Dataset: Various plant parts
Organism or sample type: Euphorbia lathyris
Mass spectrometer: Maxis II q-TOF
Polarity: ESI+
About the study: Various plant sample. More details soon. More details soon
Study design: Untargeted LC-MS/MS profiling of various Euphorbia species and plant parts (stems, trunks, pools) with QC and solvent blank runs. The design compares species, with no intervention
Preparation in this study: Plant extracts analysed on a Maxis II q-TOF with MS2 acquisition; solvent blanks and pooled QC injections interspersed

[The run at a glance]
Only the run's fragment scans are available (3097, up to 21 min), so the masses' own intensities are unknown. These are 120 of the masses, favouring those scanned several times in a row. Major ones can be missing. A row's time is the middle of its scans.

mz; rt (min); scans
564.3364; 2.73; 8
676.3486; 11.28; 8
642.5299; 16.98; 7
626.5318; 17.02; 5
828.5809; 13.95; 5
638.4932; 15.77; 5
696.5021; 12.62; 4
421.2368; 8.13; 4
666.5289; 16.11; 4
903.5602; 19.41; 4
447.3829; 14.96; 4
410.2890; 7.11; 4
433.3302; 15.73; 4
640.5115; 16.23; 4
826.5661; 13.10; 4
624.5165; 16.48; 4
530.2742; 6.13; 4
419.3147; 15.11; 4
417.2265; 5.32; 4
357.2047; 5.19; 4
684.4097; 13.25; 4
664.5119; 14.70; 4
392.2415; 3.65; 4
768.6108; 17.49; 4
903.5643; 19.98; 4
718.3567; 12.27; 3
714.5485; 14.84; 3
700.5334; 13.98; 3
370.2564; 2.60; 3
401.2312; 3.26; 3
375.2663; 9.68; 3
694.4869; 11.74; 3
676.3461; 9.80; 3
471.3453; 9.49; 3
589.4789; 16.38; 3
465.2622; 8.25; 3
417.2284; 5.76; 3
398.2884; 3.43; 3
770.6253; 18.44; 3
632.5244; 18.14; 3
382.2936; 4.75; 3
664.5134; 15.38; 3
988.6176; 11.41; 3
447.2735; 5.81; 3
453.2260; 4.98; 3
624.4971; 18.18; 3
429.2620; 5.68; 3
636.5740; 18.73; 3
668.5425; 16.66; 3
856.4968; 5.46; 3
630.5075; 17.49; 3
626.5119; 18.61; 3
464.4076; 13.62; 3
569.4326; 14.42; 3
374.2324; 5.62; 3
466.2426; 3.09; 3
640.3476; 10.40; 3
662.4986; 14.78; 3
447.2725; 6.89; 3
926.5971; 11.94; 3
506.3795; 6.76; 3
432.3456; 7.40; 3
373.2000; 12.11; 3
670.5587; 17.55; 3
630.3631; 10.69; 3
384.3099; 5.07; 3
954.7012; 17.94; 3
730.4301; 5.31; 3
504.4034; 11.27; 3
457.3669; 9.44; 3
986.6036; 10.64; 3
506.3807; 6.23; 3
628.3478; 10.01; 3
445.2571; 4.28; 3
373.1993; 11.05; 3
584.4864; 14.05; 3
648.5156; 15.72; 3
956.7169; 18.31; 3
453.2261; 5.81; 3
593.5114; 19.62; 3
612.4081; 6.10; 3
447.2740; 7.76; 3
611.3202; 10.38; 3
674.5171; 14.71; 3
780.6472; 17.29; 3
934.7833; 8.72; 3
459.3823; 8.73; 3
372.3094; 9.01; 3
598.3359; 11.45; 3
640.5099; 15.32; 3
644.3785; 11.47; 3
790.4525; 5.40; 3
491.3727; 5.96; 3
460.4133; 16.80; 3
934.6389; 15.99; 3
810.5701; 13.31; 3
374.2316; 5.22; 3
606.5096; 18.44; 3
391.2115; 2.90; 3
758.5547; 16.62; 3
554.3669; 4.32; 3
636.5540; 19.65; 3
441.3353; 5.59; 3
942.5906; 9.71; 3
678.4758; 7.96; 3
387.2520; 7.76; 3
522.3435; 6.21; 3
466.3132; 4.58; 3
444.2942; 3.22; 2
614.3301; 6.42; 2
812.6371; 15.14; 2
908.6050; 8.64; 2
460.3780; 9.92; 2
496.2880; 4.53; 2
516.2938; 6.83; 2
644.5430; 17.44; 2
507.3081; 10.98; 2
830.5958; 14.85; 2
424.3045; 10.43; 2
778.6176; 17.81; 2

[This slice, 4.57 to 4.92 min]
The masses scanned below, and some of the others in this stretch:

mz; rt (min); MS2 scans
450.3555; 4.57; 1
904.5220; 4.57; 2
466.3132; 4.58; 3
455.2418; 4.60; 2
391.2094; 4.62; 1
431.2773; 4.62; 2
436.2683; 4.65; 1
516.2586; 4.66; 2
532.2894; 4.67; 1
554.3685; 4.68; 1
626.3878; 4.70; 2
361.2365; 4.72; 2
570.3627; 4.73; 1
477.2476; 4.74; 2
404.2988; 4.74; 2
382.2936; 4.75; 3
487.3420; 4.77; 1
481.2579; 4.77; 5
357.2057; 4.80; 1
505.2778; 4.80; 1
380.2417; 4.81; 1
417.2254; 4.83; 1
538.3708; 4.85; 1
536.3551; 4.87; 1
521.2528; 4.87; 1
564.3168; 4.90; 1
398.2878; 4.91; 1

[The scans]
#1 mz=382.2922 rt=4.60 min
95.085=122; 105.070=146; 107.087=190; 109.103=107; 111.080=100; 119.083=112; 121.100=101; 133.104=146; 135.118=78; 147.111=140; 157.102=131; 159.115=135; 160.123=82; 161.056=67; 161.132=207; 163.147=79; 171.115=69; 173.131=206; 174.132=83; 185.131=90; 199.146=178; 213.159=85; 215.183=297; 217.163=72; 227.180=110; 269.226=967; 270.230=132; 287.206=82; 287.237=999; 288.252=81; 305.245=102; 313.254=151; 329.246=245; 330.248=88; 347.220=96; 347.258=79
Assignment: Ion C22H40NO4+, likely [M+NH4]+ of C22H36O4; structure open. Confidence 0.92.
Fragment ions: 95.085 = C7H11+; 105.070 = C8H9+; 111.080 = C7H11O+; 159.115 = C12H15+; 163.147 = C12H19+; 171.115 = C13H15+; 173.131 = C13H17+; 185.131 = C14H17+; 199.146 = C15H19+; 269.226 = C20H29+; 287.237 = C20H31O+; 288.252 = C16H34NO3+; 305.245 = C20H33O2+; 329.246 = C22H33O2+; 347.258 = C22H35O3+

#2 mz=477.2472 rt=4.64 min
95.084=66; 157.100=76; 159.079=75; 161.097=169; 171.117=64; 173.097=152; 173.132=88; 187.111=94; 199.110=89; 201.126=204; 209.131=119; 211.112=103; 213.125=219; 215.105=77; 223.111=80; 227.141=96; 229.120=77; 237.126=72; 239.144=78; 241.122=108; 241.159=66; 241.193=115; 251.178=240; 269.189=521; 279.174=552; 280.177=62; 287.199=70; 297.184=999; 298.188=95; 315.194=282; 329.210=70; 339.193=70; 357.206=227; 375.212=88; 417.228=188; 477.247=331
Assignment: Ion C26H37O8+, likely [M+H]+ of C26H36O8; structure open. Confidence 0.94.
Fragment ions: 95.084 = C7H11+; 157.100 = C12H13+; 159.079 = C11H11O+; 171.117 = C13H15+; 173.132 = C13H17+; 187.111 = C13H15O+; 199.110 = C14H15O+; 201.126 = C14H17O+; 209.131 = C16H17+; 211.112 = C15H15O+; 213.125 = C15H17O+; 215.105 = C14H15O2+; 223.111 = C16H15O+; 227.141 = C16H19O+; 229.120 = C15H17O2+; 237.126 = C17H17O+; 241.122 = C16H17O2+; 241.193 = C18H25+; 251.178 = C19H23+; 269.189 = C19H25O+; 279.174 = C20H23O+; 287.199 = C19H27O2+; 297.184 = C20H25O2+; 315.194 = C20H27O3+; 329.210 = C21H29O3+; 339.193 = C22H27O3+; 357.206 = C22H29O4+; 417.228 = C24H33O6+; 477.247 = precursor

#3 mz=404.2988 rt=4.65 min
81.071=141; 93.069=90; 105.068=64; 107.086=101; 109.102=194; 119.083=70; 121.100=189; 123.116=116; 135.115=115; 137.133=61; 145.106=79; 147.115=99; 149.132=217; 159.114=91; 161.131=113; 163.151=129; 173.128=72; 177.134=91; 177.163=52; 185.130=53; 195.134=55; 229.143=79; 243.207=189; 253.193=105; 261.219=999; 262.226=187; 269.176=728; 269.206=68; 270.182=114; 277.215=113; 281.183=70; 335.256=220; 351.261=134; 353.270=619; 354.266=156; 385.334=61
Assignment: Ion C21H42NO6+, likely [M+NH4]+ of C21H38O6; structure open.

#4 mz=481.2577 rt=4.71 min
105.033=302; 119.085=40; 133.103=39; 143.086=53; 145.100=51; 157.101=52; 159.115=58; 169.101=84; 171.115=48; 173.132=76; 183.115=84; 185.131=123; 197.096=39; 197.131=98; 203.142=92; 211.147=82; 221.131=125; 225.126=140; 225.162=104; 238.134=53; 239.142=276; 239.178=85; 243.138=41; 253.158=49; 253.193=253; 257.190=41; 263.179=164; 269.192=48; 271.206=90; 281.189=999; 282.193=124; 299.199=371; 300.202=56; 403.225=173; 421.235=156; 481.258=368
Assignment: Composition C29H37O6+; not identified further. Confidence 0.98.
Fragment ions: 105.033 = C7H5O+; 145.100 = C11H13+; 157.101 = C12H13+; 159.115 = C12H15+; 169.101 = C13H13+; 171.115 = C13H15+; 173.132 = C13H17+; 183.115 = C14H15+; 185.131 = C14H17+; 197.131 = C15H17+; 203.142 = C14H19O+; 211.147 = C16H19+; 221.131 = C17H17+; 225.126 = C16H17O+; 225.162 = C17H21+; 239.142 = C17H19O+; 239.178 = C18H23+; 253.158 = C18H21O+; 253.193 = C19H25+; 257.190 = C18H25O+; 263.179 = C20H23+; 271.206 = C19H27O+; 281.189 = C20H25O+; 299.199 = C20H27O2+; 403.225 = C27H31O3+; 421.235 = C27H33O4+; 481.258 = precursor

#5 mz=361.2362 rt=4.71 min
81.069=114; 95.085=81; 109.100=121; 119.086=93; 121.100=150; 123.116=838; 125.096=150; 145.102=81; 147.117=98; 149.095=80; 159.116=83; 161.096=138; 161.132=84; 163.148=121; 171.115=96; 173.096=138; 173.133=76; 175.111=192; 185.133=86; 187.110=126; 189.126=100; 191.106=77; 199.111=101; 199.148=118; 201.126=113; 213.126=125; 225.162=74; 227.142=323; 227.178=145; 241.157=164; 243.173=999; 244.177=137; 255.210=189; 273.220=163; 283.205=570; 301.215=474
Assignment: Composition C22H33O4+; not identified further. Confidence 1.00.
Fragment ions: 81.069 = C6H9+; 95.085 = C7H11+; 109.100 = C8H13+; 123.116 = C9H15+; 125.096 = C8H13O+; 147.117 = C11H15+; 149.095 = C10H13O+; 159.116 = C12H15+; 161.096 = C11H13O+; 163.148 = C12H19+; 171.115 = C13H15+; 173.096 = C12H13O+; 175.111 = C12H15O+; 187.110 = C13H15O+; 189.126 = C13H17O+; 191.106 = C12H15O2+; 199.111 = C14H15O+; 199.148 = C15H19+; 201.126 = C14H17O+; 213.126 = C15H17O+; 225.162 = C17H21+; 227.142 = C16H19O+; 227.178 = C17H23+; 241.157 = C17H21O+; 243.173 = C17H23O+; 255.210 = C19H27+; 273.220 = C19H29O+; 283.205 = C20H27O+; 301.215 = C20H29O2+

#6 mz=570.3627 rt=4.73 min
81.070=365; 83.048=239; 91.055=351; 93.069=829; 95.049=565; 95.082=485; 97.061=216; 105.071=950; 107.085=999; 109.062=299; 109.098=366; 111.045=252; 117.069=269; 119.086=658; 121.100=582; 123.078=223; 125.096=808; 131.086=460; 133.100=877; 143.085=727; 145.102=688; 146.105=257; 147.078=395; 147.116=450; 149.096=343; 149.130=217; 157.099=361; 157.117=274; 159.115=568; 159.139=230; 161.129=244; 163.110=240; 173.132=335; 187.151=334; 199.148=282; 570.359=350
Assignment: Ion C30H52NO9+, likely [M+NH4]+ of C30H48O9; structure open.

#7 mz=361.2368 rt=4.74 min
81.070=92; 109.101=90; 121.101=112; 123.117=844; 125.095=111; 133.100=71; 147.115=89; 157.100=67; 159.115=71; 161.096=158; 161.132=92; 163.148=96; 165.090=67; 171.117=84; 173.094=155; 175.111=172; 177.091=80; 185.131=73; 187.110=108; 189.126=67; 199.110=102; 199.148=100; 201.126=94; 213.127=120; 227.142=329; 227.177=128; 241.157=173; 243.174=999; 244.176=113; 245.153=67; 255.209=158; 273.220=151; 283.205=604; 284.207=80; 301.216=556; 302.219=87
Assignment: Composition C22H33O4+; not identified further. Confidence 1.00.
Fragment ions: 81.070 = C6H9+; 109.101 = C8H13+; 123.117 = C9H15+; 125.095 = C8H13O+; 147.115 = C11H15+; 157.100 = C12H13+; 161.096 = C11H13O+; 163.148 = C12H19+; 165.090 = C10H13O2+; 171.117 = C13H15+; 173.094 = C12H13O+; 175.111 = C12H15O+; 177.091 = C11H13O2+; 185.131 = C14H17+; 187.110 = C13H15O+; 189.126 = C13H17O+; 199.110 = C14H15O+; 199.148 = C15H19+; 201.126 = C14H17O+; 213.127 = C15H17O+; 227.142 = C16H19O+; 227.177 = C17H23+; 241.157 = C17H21O+; 243.174 = C17H23O+; 245.153 = C16H21O2+; 255.209 = C19H27+; 273.220 = C19H29O+; 283.205 = C20H27O+; 301.216 = C20H29O2+

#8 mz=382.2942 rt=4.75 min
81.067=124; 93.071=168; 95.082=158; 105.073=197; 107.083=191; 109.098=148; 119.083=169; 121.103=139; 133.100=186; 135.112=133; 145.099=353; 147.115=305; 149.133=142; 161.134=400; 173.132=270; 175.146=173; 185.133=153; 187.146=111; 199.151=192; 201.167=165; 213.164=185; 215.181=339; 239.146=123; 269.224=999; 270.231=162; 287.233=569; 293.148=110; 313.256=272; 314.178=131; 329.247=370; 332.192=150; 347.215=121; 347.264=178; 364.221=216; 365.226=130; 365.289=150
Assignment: Composition C22H40NO4+; not identified further. This scan alone may not settle the call. Much of the strong signal is not assigned to this ion.

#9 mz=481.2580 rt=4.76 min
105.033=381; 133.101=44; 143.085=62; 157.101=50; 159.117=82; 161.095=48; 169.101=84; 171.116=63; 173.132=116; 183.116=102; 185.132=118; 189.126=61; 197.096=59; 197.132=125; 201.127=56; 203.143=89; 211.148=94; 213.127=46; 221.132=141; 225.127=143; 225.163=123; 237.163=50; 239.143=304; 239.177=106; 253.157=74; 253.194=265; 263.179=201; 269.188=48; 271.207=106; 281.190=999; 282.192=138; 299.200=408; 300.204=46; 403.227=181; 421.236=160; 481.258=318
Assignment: Composition C29H37O6+; not identified further. Confidence 0.98.
Fragment ions: 105.033 = C7H5O+; 143.085 = C11H11+; 157.101 = C12H13+; 161.095 = C11H13O+; 169.101 = C13H13+; 171.116 = C13H15+; 173.132 = C13H17+; 183.116 = C14H15+; 185.132 = C14H17+; 189.126 = C13H17O+; 197.096 = C14H13O+; 197.132 = C15H17+; 201.127 = C14H17O+; 211.148 = C16H19+; 213.127 = C15H17O+; 221.132 = C17H17+; 225.127 = C16H17O+; 225.163 = C17H21+; 237.163 = C18H21+; 239.143 = C17H19O+; 239.177 = C18H23+; 253.157 = C18H21O+; 253.194 = C19H25+; 263.179 = C20H23+; 269.188 = C19H25O+; 281.190 = C20H25O+; 299.200 = C20H27O2+; 403.227 = C27H31O3+; 421.236 = C27H33O4+; 481.258 = precursor

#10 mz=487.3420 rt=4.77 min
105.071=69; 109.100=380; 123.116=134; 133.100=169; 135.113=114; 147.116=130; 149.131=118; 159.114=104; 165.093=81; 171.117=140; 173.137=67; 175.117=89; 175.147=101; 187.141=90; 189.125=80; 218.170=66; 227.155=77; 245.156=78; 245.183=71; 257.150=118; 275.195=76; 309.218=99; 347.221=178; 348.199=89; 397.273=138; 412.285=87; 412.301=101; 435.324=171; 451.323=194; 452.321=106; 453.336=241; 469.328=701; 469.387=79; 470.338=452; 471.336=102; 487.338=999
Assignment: Best ion formula, uncertain: C30H47O5+. Confidence 0.77.
Fragment ions: 109.100 = C8H13+; 123.116 = C9H15+; 147.116 = C11H15+; 175.147 = C13H19+; 309.218 = C22H29O+; 347.221 = C21H31O4+; 397.273 = C26H37O3+; 469.328 = C30H45O4+; 470.338 = C30H46O4+•; 487.338 = precursor

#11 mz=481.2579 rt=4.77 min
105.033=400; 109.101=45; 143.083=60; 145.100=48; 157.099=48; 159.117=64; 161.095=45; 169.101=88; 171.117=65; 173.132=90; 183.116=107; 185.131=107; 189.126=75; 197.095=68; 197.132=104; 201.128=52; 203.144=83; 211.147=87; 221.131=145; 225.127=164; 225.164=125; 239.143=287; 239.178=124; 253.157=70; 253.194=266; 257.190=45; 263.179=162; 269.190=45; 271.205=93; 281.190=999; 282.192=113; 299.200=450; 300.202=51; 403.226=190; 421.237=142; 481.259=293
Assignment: Composition C29H37O6+; not identified further. Confidence 0.98.
Fragment ions: 105.033 = C7H5O+; 109.101 = C8H13+; 145.100 = C11H13+; 157.099 = C12H13+; 159.117 = C12H15+; 161.095 = C11H13O+; 169.101 = C13H13+; 173.132 = C13H17+; 183.116 = C14H15+; 185.131 = C14H17+; 189.126 = C13H17O+; 197.095 = C14H13O+; 197.132 = C15H17+; 211.147 = C16H19+; 221.131 = C17H17+; 225.127 = C16H17O+; 225.164 = C17H21+; 239.143 = C17H19O+; 239.178 = C18H23+; 253.157 = C18H21O+; 253.194 = C19H25+; 257.190 = C18H25O+; 263.179 = C20H23+; 269.190 = C19H25O+; 271.205 = C19H27O+; 281.190 = C20H25O+; 299.200 = C20H27O2+; 403.226 = C27H31O3+; 421.237 = C27H33O4+; 481.259 = precursor

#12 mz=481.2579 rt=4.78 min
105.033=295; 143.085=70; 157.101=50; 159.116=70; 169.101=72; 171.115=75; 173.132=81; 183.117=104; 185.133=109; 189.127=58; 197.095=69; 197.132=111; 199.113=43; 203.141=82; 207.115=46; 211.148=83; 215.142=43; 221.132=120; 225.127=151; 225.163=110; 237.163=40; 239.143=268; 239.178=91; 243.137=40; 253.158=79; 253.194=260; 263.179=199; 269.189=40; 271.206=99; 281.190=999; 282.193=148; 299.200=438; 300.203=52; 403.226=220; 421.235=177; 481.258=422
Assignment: Composition C29H37O6+; not identified further. Confidence 0.98.
Fragment ions: 105.033 = C7H5O+; 143.085 = C11H11+; 157.101 = C12H13+; 159.116 = C12H15+; 169.101 = C13H13+; 171.115 = C13H15+; 173.132 = C13H17+; 183.117 = C14H15+; 185.133 = C14H17+; 189.127 = C13H17O+; 197.095 = C14H13O+; 197.132 = C15H17+; 203.141 = C14H19O+; 207.115 = C16H15+; 211.148 = C16H19+; 215.142 = C15H19O+; 221.132 = C17H17+; 225.127 = C16H17O+; 225.163 = C17H21+; 239.143 = C17H19O+; 239.178 = C18H23+; 243.137 = C16H19O2+; 253.158 = C18H21O+; 253.194 = C19H25+; 263.179 = C20H23+; 269.189 = C19H25O+; 271.206 = C19H27O+; 281.190 = C20H25O+; 299.200 = C20H27O2+; 403.226 = C27H31O3+; 421.235 = C27H33O4+; 481.258 = precursor

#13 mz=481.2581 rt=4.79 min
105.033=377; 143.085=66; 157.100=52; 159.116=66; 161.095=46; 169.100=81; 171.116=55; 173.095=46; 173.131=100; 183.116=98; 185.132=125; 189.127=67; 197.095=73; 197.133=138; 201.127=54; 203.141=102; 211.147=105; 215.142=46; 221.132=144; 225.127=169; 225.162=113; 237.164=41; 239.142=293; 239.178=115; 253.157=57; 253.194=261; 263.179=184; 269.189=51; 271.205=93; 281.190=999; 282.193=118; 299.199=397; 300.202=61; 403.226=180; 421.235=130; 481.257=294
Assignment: Composition C29H37O6+; not identified further. Confidence 0.98.
Fragment ions: 105.033 = C7H5O+; 143.085 = C11H11+; 157.100 = C12H13+; 159.116 = C12H15+; 161.095 = C11H13O+; 169.100 = C13H13+; 171.116 = C13H15+; 173.095 = C12H13O+; 173.131 = C13H17+; 183.116 = C14H15+; 185.132 = C14H17+; 189.127 = C13H17O+; 197.095 = C14H13O+; 201.127 = C14H17O+; 203.141 = C14H19O+; 211.147 = C16H19+; 215.142 = C15H19O+; 221.132 = C17H17+; 225.127 = C16H17O+; 225.162 = C17H21+; 239.142 = C17H19O+; 239.178 = C18H23+; 253.157 = C18H21O+; 253.194 = C19H25+; 263.179 = C20H23+; 269.189 = C19H25O+; 271.205 = C19H27O+; 281.190 = C20H25O+; 299.199 = C20H27O2+; 403.226 = C27H31O3+; 421.235 = C27H33O4+; 481.257 = precursor

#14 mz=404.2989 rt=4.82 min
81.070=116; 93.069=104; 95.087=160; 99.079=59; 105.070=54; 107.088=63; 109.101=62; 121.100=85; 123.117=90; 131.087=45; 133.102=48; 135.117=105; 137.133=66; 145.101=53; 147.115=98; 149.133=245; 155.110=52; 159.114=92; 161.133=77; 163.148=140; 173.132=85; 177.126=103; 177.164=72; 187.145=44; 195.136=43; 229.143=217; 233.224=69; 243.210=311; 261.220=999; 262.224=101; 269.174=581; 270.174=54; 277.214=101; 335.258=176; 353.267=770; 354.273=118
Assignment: Ion C21H42NO6+, likely [M+NH4]+ of C21H38O6; structure open. Confidence 0.90.
Fragment ions: 81.070 = C6H9+; 93.069 = C7H9+; 99.079 = C6H11O+; 105.070 = C8H9+; 109.101 = C8H13+; 123.117 = C9H15+; 135.117 = C10H15+; 145.101 = C11H13+; 147.115 = C11H15+; 163.148 = C12H19+; 173.132 = C13H17+; 177.126 = C12H17O+; 177.164 = C13H21+; 195.136 = C12H19O2+; 229.143 = C12H21O4+; 243.210 = C18H27+; 261.220 = C18H29O+; 277.214 = C18H29O2+

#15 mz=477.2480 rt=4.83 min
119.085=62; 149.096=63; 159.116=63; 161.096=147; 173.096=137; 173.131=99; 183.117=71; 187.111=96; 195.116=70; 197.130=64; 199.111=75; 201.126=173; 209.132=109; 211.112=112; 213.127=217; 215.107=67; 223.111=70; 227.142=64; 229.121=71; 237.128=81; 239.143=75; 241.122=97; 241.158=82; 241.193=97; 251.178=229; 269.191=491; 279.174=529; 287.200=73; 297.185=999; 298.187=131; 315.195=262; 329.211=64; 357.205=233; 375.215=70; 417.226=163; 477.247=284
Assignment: Ion C26H37O8+, likely [M+H]+ of C26H36O8; structure open. Confidence 0.94.
Fragment ions: 119.085 = C9H11+; 149.096 = C10H13O+; 159.116 = C12H15+; 173.096 = C12H13O+; 173.131 = C13H17+; 183.117 = C14H15+; 187.111 = C13H15O+; 195.116 = C15H15+; 199.111 = C14H15O+; 201.126 = C14H17O+; 209.132 = C16H17+; 211.112 = C15H15O+; 213.127 = C15H17O+; 215.107 = C14H15O2+; 223.111 = C16H15O+; 227.142 = C16H19O+; 229.121 = C15H17O2+; 239.143 = C17H19O+; 241.122 = C16H17O2+; 241.158 = C17H21O+; 241.193 = C18H25+; 251.178 = C19H23+; 279.174 = C20H23O+; 287.200 = C19H27O2+; 297.185 = C20H25O2+; 315.195 = C20H27O3+; 329.211 = C21H29O3+; 357.205 = C22H29O4+; 375.215 = C22H31O5+; 417.226 = C24H33O6+; 477.247 = precursor

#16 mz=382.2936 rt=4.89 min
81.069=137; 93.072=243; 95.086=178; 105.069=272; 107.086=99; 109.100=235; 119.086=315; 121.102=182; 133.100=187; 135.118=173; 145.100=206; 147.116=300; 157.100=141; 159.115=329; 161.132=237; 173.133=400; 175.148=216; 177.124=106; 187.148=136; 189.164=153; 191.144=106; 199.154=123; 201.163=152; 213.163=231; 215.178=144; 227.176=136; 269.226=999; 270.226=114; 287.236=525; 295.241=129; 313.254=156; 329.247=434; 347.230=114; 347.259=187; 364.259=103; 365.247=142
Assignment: Best ion formula, uncertain: C22H40NO4+. This scan alone may not settle the call. Confidence 0.86.
Fragment ions: 81.069 = C6H9+; 95.086 = C7H11+; 105.069 = C8H9+; 109.100 = C8H13+; 119.086 = C9H11+; 145.100 = C11H13+; 147.116 = C11H15+; 157.100 = C12H13+; 159.115 = C12H15+; 175.148 = C13H19+; 201.163 = C15H21+; 269.226 = C20H29+; 287.236 = C20H31O+; 329.247 = C22H33O2+; 364.259 = C22H36O4+•

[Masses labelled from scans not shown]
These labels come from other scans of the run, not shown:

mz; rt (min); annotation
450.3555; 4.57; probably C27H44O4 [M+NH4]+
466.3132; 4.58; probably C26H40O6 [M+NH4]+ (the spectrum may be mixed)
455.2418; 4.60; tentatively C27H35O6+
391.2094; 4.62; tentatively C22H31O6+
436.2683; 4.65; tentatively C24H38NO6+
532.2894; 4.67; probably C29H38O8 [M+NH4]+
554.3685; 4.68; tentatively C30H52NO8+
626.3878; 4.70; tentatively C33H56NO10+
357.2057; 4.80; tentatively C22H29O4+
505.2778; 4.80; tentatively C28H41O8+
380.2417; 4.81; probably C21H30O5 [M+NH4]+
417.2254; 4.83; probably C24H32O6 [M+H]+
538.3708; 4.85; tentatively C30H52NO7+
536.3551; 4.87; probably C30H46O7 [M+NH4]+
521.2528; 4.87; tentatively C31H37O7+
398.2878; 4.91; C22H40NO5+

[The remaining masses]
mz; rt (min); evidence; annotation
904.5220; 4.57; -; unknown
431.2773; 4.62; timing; probably [M+H-H2O]+ of the molecule that gives 466.3132 (C26H40O6)
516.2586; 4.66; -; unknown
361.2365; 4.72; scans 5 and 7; C22H33O4+
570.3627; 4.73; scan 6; probably C30H48O9 [M+NH4]+
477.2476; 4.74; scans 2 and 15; probably C26H36O8 [M+H]+
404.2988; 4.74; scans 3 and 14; probably C21H38O6 [M+NH4]+
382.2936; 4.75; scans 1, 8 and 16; probably C22H36O4 [M+NH4]+
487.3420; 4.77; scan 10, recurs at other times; tentatively C30H47O5+ (perhaps background, or a peak's tail)
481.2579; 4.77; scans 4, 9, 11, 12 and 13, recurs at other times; C29H37O6+ (perhaps background, or a peak's tail)
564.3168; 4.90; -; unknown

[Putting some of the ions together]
- At 4.58 min, 2 masses probably come from one molecule, C26H40O6: 466.3132 [M+NH4]+ and 431.2773 [M+H-H2O]+.